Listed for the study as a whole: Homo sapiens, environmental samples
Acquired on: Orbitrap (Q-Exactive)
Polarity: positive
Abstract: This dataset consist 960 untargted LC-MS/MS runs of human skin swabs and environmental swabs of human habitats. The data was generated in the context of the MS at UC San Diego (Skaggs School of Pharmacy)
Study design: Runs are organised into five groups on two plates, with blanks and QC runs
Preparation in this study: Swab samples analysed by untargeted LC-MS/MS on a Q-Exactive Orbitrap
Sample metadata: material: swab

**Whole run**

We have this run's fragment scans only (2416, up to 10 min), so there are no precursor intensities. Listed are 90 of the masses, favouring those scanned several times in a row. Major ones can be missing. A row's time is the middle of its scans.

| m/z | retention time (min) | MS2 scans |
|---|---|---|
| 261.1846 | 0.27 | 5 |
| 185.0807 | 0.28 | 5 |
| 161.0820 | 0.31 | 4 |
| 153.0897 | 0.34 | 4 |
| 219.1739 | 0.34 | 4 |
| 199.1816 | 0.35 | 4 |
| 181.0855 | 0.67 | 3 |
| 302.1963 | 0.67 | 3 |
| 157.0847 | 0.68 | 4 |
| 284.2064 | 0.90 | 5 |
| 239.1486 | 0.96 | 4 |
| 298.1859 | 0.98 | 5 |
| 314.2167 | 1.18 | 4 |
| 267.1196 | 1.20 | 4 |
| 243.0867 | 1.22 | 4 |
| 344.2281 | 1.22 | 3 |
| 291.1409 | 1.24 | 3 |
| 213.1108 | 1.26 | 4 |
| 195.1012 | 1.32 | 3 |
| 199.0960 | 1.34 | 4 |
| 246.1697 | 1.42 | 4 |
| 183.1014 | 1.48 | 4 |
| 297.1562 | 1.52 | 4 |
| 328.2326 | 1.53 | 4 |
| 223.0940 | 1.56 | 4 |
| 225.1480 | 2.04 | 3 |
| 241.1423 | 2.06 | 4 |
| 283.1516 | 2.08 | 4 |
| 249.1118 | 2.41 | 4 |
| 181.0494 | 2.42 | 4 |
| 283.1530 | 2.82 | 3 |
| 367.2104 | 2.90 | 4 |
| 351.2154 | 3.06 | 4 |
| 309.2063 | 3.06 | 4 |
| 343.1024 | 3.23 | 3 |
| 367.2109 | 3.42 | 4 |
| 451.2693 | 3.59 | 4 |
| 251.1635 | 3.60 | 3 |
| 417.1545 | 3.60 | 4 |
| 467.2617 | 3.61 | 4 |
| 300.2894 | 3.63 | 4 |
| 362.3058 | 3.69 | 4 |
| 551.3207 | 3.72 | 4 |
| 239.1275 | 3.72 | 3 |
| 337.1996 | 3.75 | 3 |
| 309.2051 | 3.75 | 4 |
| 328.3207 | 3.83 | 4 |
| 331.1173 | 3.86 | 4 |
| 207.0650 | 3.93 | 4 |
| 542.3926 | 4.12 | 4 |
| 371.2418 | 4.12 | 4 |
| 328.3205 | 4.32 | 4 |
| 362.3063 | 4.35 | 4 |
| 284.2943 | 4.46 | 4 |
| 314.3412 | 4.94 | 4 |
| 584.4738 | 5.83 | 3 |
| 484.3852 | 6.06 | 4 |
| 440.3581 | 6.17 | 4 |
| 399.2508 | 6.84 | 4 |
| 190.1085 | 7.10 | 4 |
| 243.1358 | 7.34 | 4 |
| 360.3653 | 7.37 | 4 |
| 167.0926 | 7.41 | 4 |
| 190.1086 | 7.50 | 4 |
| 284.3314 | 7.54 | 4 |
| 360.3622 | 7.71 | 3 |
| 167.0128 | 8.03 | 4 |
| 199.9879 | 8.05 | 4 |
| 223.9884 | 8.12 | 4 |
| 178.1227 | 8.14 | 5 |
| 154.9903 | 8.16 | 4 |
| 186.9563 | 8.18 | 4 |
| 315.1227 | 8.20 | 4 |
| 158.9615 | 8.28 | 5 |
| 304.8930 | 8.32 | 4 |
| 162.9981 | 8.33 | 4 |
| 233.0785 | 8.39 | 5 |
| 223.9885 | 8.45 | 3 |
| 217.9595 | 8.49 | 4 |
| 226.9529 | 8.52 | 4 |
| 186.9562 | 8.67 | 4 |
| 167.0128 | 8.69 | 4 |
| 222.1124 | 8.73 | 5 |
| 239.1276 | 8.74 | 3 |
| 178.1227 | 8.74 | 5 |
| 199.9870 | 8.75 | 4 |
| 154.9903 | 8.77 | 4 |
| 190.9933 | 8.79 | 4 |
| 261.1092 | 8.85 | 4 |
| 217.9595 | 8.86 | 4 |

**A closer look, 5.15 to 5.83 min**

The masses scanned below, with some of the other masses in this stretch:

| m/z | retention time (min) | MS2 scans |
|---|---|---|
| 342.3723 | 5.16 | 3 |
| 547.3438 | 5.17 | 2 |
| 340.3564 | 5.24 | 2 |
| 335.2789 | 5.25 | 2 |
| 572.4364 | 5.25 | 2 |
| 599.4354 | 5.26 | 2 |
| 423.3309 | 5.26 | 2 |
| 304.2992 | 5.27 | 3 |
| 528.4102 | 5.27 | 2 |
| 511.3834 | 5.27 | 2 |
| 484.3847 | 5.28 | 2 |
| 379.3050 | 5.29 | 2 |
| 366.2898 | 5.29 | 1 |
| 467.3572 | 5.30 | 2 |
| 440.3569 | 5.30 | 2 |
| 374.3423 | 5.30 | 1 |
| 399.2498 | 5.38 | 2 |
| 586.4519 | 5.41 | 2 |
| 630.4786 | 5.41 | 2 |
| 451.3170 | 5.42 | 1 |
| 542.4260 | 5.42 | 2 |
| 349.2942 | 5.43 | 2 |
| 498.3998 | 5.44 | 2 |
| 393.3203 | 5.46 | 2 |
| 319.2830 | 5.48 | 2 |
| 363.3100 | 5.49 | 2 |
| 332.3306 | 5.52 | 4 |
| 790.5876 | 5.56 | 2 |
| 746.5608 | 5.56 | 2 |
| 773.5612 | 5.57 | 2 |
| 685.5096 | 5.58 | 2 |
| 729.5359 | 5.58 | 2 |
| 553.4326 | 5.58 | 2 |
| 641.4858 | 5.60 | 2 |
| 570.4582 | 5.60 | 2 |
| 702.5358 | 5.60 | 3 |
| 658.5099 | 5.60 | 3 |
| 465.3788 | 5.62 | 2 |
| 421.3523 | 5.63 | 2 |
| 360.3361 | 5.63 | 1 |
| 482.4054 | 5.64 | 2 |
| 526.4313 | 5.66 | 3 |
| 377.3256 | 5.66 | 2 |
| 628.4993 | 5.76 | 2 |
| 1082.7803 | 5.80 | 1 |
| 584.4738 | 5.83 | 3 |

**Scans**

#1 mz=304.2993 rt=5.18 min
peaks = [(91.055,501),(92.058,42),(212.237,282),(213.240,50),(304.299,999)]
[M]+ of C21H38N: Benzododecinium, CCCCCCCCCCCC[N+](C)(C)Cc1ccccc1, or an isomer much like it. (p = 0.97).
Peak assignments:
m/z 91.055 C7H7+
m/z 212.237 C14H30N+ (loss of C7H8)
m/z 304.299 C21H38N+ precursor

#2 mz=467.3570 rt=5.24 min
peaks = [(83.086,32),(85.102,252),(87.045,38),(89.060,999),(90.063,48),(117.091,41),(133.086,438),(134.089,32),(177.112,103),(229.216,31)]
The ion is C24H51O8+. (p = 1.00).
Peak assignments:
m/z 85.102 C6H13+
m/z 89.060 C4H9O2+
m/z 117.091 C6H13O2+
m/z 177.112 C8H17O4+

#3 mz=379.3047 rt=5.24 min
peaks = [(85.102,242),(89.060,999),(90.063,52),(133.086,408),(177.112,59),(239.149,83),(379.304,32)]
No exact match. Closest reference: Laureth-5, CCCCCCCCCCCCOCCOCCOCCOCCOCCO ([M+H]+ 407.3367), shifted by -28.0313 (-C2H4). Ion C20H43O6+, neutral C20H42O6. Probably C2H4 fewer (chain two carbons shorter); the site is not known. The link is tentative.
Peak assignments:
m/z 85.102 C6H13+
m/z 89.060 C4H9O2+
m/z 177.112 C8H17O4+
m/z 239.149 C10H23O6+
m/z 379.304 C20H43O6+ precursor

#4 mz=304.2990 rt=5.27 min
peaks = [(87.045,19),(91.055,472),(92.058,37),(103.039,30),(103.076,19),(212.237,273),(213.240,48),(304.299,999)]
[M]+ of C21H38N: Benzododecinium, CCCCCCCCCCCC[N+](C)(C)Cc1ccccc1, or an isomer much like it. (p = 0.95).
Peak assignments:
m/z 91.055 C7H7+
m/z 212.237 C14H30N+ (loss of C7H8)
m/z 304.299 C21H38N+ precursor

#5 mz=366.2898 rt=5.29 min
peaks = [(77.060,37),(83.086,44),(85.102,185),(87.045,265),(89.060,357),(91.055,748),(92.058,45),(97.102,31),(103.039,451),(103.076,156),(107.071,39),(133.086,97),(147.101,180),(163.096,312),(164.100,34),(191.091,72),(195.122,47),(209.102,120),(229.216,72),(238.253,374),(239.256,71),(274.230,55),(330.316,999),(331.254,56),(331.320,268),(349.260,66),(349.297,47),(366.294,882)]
By mass alone: 103.076 C5H11O2+, 103.039 C4H7O3+, 91.055 C7H7+, 89.060 C4H9O2+, 87.045 C4H7O2+, 85.102 C6H13+. No formula scored well. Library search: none.

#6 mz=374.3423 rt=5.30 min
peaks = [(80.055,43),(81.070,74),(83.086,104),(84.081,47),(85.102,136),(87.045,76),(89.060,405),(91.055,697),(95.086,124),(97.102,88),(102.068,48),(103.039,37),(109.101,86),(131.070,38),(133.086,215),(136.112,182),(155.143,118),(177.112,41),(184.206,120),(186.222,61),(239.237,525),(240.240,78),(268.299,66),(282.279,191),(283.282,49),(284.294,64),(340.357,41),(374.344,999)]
By mass alone: 136.112 C9H14N+, 109.101 C8H13+, 103.039 C4H7O3+, 97.102 C7H13+, 95.086 C7H11+, 91.055 C7H7+, 89.060 C4H9O2+, 87.045 C4H7O2+, 85.102 C6H13+, 84.081 C5H10N+, 83.086 C6H11+, 81.070 C6H9+. No formula scored well. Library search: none.

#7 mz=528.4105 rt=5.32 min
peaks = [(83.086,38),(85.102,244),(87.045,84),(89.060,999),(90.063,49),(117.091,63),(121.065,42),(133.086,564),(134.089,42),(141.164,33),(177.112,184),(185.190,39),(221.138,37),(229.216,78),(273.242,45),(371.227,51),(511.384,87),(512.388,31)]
C26H58NO9+; most likely C26H54O9 as [M+NH4]+. No structure assigned. (p = 0.99). Likely class: Organooxygen compounds.
Candidates for C26H54O9 [M+NH4]+, with the chance of each:
CCCCCCCCCCOCCOCCOCCOCCOCCOCCOCCOCCO 0.46
CC(C)CCCCCCCOCCOCCOCCOCCOCCOCCOCCOCCO 0.05
not listed 0.49
Peak assignments:
m/z 85.102 C6H13+
m/z 87.045 C4H7O2+
m/z 89.060 C4H9O2+
m/z 117.091 C6H13O2+
m/z 121.065 C8H9O+
m/z 177.112 C8H17O4+
m/z 229.216 C14H29O2+
m/z 273.242 C16H33O3+
m/z 371.227 C16H35O9+
m/z 511.384 C26H55O9+ (loss of NH3)

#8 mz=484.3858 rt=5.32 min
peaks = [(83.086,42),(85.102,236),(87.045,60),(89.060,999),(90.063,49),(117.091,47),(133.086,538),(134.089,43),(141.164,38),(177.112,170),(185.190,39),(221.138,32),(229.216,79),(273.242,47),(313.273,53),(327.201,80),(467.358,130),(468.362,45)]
C24H54NO8+; most likely C24H50O8 as [M+NH4]+. No structure assigned. (p = 0.98).
Candidates for C24H50O8 [M+NH4]+, with the chance of each:
CCCCCCCCCCOCCOCCOCCOCCOCCOCCOCCO 0.50
not listed 0.50
Peak assignments:
m/z 83.086 C6H11+
m/z 85.102 C6H13+
m/z 87.045 C4H7O2+
m/z 89.060 C4H9O2+
m/z 117.091 C6H13O2+
m/z 177.112 C8H17O4+
m/z 229.216 C14H29O2+
m/z 327.201 C14H31O8+
m/z 467.358 C24H51O8+ (loss of NH3)

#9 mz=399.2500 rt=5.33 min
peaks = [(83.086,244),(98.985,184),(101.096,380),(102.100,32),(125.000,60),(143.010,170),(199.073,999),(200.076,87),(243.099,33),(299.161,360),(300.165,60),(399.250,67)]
Putatively Tri(butoxyethyl)phosphate (C18H39O7P, [M+H]+): CCCCOCCOP(=O)(OCCOCCCC)OCCOCCCC.
Peak assignments:
m/z 83.086 C6H11+
m/z 98.985 H4O4P+
m/z 101.096 C6H13O+ (piece *CCOCCCC)
m/z 125.000 C2H6O4P+
m/z 143.010 C2H8O5P+
m/z 199.073 C6H16O5P+
m/z 243.099 C8H20O6P+
m/z 299.161 C12H28O6P+ (piece *OP(=O)(OCCOCCCC)OCCOCCCC)
m/z 399.250 C18H40O7P+ precursor

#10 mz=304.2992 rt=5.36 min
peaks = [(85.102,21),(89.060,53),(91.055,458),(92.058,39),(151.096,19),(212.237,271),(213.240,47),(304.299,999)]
[M]+ of C21H38N: Benzododecinium, CCCCCCCCCCCC[N+](C)(C)Cc1ccccc1, or an isomer much like it. (p = 0.95).
Peak assignments:
m/z 85.102 C6H13+
m/z 91.055 C7H7+
m/z 212.237 C14H30N+ (loss of C7H8)
m/z 304.299 C21H38N+ precursor

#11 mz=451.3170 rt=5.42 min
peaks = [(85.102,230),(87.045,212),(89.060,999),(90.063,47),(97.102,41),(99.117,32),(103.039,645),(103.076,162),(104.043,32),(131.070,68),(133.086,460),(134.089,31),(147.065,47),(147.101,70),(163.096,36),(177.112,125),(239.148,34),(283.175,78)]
By mass alone: 103.076 C5H11O2+, 103.039 C4H7O3+, 89.060 C4H9O2+, 87.045 C4H7O2+, 85.102 C6H13+. Formula candidates: C25H43N2O5+ 0.38; C23H48O6P+ 0.37. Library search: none.

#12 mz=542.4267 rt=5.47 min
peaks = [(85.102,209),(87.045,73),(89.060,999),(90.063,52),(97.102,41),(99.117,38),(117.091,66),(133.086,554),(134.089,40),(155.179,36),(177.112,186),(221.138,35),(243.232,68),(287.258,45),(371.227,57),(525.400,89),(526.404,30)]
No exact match. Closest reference: Polidocanol, CCCCCCCCCCCCOCCOCCOCCOCCOCCOCCOCCOCCOCCO ([M+NH4]+ 600.4681), shifted by -58.0419 (-C3H6O). So [M+NH4]+ of C27H56O9. The link is tentative.
Peak assignments:
m/z 85.102 C6H13+
m/z 87.045 C4H7O2+
m/z 89.060 C4H9O2+
m/z 97.102 C7H13+
m/z 99.117 C7H15+
m/z 117.091 C6H13O2+
m/z 155.179 C11H23+
m/z 177.112 C8H17O4+
m/z 221.138 C10H21O5+
m/z 243.232 C15H31O2+
m/z 371.227 C16H35O9+
m/z 525.400 C27H57O9+ (loss of NH3)

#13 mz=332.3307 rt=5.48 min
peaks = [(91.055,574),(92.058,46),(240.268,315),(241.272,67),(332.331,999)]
[M]+ of C23H42N: Benzyl-dimethyl-tetradecylammonium, CCCCCCCCCCCCCC[N+](C)(C)Cc1ccccc1, or an isomer much like it. (p = 0.95).
Candidates for C23H42N [M]+, with the chance of each:
Benzyl-dimethyl-tetradecylammonium, CCCCCCCCCCCCCC[N+](C)(C)Cc1ccccc1 0.48
not listed 0.52
Peak assignments:
m/z 91.055 C7H7+
m/z 240.268 C16H34N+ (loss of C7H8)
m/z 332.331 C23H42N+ precursor

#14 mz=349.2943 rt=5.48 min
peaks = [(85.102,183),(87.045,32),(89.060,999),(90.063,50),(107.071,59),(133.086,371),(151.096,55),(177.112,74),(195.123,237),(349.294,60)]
The ion is C19H41O5+. (p = 1.00). Likely class: Organooxygen compounds.
Peak assignments:
m/z 85.102 C6H13+
m/z 107.071 C4H11O3+
m/z 151.096 C6H15O4+
m/z 195.123 C8H19O5+
m/z 349.294 C19H41O5+ precursor

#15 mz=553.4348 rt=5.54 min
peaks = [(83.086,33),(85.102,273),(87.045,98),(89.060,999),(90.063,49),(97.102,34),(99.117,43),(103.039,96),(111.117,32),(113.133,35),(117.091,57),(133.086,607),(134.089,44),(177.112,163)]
The ion is C29H61O9+. (p = 0.98).
Peak assignments:
m/z 85.102 C6H13+
m/z 87.045 C4H7O2+
m/z 89.060 C4H9O2+
m/z 99.117 C7H15+
m/z 103.039 C4H7O3+
m/z 117.091 C6H13O2+
m/z 177.112 C8H17O4+

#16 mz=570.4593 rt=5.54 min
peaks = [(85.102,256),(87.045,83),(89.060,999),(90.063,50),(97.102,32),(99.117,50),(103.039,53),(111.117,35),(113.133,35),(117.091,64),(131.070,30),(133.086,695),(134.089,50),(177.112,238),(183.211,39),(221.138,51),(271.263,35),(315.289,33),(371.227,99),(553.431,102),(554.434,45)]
Level 3: related to the [M+NH4]+ ion of Polidocanol, CCCCCCCCCCCCOCCOCCOCCOCCOCCOCCOCCOCCOCCO, with -CH2O (-30.0106 Da). Formula C29H60O9, [M+NH4]+. Treat the relationship as a lead only.
Peak assignments:
m/z 85.102 C6H13+
m/z 87.045 C4H7O2+
m/z 89.060 C4H9O2+
m/z 97.102 C7H13+
m/z 99.117 C7H15+
m/z 111.117 C8H15+
m/z 113.133 C8H17+
m/z 117.091 C6H13O2+
m/z 131.070 C6H11O3+
m/z 177.112 C8H17O4+
m/z 183.211 C13H27+
m/z 221.138 C10H21O5+
m/z 271.263 C17H35O2+
m/z 371.227 C16H35O9+
m/z 553.431 C29H61O9+ (loss of NH3)

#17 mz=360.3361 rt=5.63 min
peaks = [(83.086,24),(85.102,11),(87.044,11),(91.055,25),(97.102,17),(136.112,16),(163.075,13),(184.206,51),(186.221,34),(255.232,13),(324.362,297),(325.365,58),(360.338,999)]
By mass alone: 136.112 C9H14N+, 97.102 C7H13+, 91.055 C7H7+, 83.086 C6H11+. No formula scored well. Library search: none.

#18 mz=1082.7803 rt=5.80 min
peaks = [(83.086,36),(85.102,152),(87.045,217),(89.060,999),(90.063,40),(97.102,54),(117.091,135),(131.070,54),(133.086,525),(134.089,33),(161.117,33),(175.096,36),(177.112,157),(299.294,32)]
C53H112NO20+; most likely C53H108O20 as [M+NH4]+. No structure assigned. (p = 0.71).
Candidates for C53H108O20 [M+NH4]+, with the chance of each:
CCCCCCCCCCCCCCCOCCOCCOCCOCCOCCOCCOCCOCCOCCOCCOCCOCCOCCOCCOCCOCCOCCOCCOCCO 0.23
CCCCCCCCCCCCCOCC(C)OCC(C)OCCOCCOCCOCCOCCOCCOCCOCCOCCOCCOCCOCCOCCOCCOCCOCCOCCO (in silico) 0.03
CCCCCCCCCCCCOCCOCCOCCOCCOCCOCCOCCOCCOCCOCCOCCOCCOCCOCCOCCOCCOCCOCCOCCOC(C)C (in silico) 0.03
not listed 0.71
Peak assignments:
m/z 85.102 C6H13+
m/z 87.045 C4H7O2+
m/z 89.060 C4H9O2+
m/z 97.102 C7H13+
m/z 117.091 C6H13O2+
m/z 131.070 C6H11O3+
m/z 177.112 C8H17O4+

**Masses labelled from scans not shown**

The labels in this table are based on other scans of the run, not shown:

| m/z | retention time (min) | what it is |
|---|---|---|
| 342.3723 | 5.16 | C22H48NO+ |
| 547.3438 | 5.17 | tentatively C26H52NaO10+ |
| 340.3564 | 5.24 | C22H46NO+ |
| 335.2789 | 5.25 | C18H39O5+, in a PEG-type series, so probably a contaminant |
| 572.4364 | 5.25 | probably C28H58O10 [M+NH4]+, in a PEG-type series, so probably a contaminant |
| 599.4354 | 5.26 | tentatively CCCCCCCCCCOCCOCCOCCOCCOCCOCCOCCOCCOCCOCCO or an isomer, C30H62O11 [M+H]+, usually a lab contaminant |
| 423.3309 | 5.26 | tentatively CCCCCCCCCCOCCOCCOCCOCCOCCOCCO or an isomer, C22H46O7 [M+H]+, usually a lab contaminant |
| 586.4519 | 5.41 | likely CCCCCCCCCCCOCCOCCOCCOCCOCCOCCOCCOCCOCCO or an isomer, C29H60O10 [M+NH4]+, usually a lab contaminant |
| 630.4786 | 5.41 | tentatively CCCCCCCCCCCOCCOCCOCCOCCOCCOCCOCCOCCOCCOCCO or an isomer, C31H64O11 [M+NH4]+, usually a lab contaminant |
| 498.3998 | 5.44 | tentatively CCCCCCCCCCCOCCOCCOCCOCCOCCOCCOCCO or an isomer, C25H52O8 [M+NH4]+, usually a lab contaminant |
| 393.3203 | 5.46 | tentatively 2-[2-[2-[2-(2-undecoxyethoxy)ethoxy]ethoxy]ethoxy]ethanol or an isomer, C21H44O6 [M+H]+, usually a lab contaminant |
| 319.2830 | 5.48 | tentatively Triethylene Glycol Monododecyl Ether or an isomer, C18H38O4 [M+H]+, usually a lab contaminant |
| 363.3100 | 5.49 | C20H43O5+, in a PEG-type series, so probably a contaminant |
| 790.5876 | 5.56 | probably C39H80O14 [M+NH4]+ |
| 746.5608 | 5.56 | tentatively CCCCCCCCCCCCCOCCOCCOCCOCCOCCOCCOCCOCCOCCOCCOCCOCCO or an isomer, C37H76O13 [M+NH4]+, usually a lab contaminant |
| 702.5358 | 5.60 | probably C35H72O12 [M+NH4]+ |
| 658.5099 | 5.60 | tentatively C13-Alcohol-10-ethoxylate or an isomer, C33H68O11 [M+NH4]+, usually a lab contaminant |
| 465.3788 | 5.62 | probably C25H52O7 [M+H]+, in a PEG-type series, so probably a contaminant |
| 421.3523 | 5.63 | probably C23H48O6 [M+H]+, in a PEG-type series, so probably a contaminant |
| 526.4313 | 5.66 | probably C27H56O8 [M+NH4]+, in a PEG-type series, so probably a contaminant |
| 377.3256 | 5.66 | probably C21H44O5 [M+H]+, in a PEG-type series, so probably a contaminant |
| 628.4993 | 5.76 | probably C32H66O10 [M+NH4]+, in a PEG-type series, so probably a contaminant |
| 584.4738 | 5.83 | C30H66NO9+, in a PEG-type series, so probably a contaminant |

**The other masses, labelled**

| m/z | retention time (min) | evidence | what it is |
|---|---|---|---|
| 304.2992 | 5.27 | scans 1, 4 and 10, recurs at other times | Benzododecinium or an isomer, C21H38N [M]+, usually a lab contaminant (perhaps background, or a peak's tail) |
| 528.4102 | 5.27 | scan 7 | probably C26H54O9 [M+NH4]+, in a PEG-type series, so probably a contaminant |
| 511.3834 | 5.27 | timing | probably [M+H]+ of the molecule that gives 528.4102 (C26H54O9), in a PEG-type series, so probably a contaminant |
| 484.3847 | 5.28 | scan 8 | probably C24H50O8 [M+NH4]+, in a PEG-type series, so probably a contaminant |
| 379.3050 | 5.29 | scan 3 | probably C20H42O6 [M+H]+, in a PEG-type series, so probably a contaminant |
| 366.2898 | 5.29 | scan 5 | no label |
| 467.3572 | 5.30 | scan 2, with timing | probably [M+H]+ of the molecule that gives 484.3847 (C24H50O8), in a PEG-type series, so probably a contaminant |
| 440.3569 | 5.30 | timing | probably [M+NH4]+ of the molecule that gives 423.3309 (tentatively CCCCCCCCCCOCCOCCOCCOCCOCCOCCO or an isomer), usually a lab contaminant |
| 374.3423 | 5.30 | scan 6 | no label |
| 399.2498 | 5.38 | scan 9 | putatively Tri(butoxyethyl)phosphate, C18H39O7P [M+H]+, usually a lab contaminant |
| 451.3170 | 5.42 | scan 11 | no label |
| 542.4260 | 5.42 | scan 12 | probably C27H56O9 [M+NH4]+, in a PEG-type series, so probably a contaminant |
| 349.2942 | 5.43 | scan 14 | C19H41O5+, in a PEG-type series, so probably a contaminant |
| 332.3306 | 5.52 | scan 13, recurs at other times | Benzyl-dimethyl-tetradecylammonium or an isomer, C23H42N [M]+, usually a lab contaminant (perhaps background, or a peak's tail) |
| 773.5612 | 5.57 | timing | probably [M+H]+ of the molecule that gives 790.5876 (C39H80O14) |
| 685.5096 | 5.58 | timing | probably [M+H]+ of the molecule that gives 702.5358 (C35H72O12) |
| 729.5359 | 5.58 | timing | probably [M+H]+ of the molecule that gives 746.5608 (C37H76O13), usually a lab contaminant |
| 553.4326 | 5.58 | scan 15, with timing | probably [M+H]+ of the molecule that gives 570.4582 (C29H60O9), in a PEG-type series, so probably a contaminant |
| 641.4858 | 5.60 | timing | probably [M+H]+ of the molecule that gives 658.5099 (tentatively C13-Alcohol-10-ethoxylate or an isomer), usually a lab contaminant |
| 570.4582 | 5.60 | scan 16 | probably C29H60O9 [M+NH4]+, in a PEG-type series, so probably a contaminant |
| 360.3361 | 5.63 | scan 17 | no label |
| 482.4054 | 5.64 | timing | probably [M+NH4]+ of the molecule that gives 465.3788 (C25H52O7), in a PEG-type series, so probably a contaminant |
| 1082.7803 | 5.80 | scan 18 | probably C53H108O20 [M+NH4]+, in a PEG-type series, so probably a contaminant |

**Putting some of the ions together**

- At 5.26 min, 2 masses probably come from one molecule, tentatively CCCCCCCCCCOCCOCCOCCOCCOCCOCCO or an isomer (C22H46O7), usually a lab contaminant: 423.3309 [M+H]+ and 440.3569 [M+NH4]+.
- At 5.27 min, 2 masses probably come from one molecule, C26H54O9, in a PEG-type series, so probably a contaminant: 528.4102 [M+NH4]+ and 511.3834 [M+H]+.
- At 5.28 min, 2 masses probably come from one molecule, C24H50O8, in a PEG-type series, so probably a contaminant: 484.3847 [M+NH4]+ and 467.3572 [M+H]+.
- At 5.56 min, 2 masses probably come from one molecule, C39H80O14: 790.5876 [M+NH4]+ and 773.5612 [M+H]+.
- At 5.56 min, 2 masses probably come from one molecule, tentatively CCCCCCCCCCCCCOCCOCCOCCOCCOCCOCCOCCOCCOCCOCCOCCOCCO or an isomer (C37H76O13), usually a lab contaminant: 746.5608 [M+NH4]+ and 729.5359 [M+H]+.
- At 5.60 min, 2 masses probably come from one molecule, C29H60O9, in a PEG-type series, so probably a contaminant: 570.4582 [M+NH4]+ and 553.4326 [M+H]+.
- At 5.60 min, 2 masses probably come from one molecule, C35H72O12: 702.5358 [M+NH4]+ and 685.5096 [M+H]+.
- At 5.60 min, 2 masses probably come from one molecule, tentatively C13-Alcohol-10-ethoxylate or an isomer (C33H68O11), usually a lab contaminant: 658.5099 [M+NH4]+ and 641.4858 [M+H]+.
- At 5.62 min, 2 masses probably come from one molecule, C25H52O7, in a PEG-type series, so probably a contaminant: 465.3788 [M+H]+ and 482.4054 [M+NH4]+.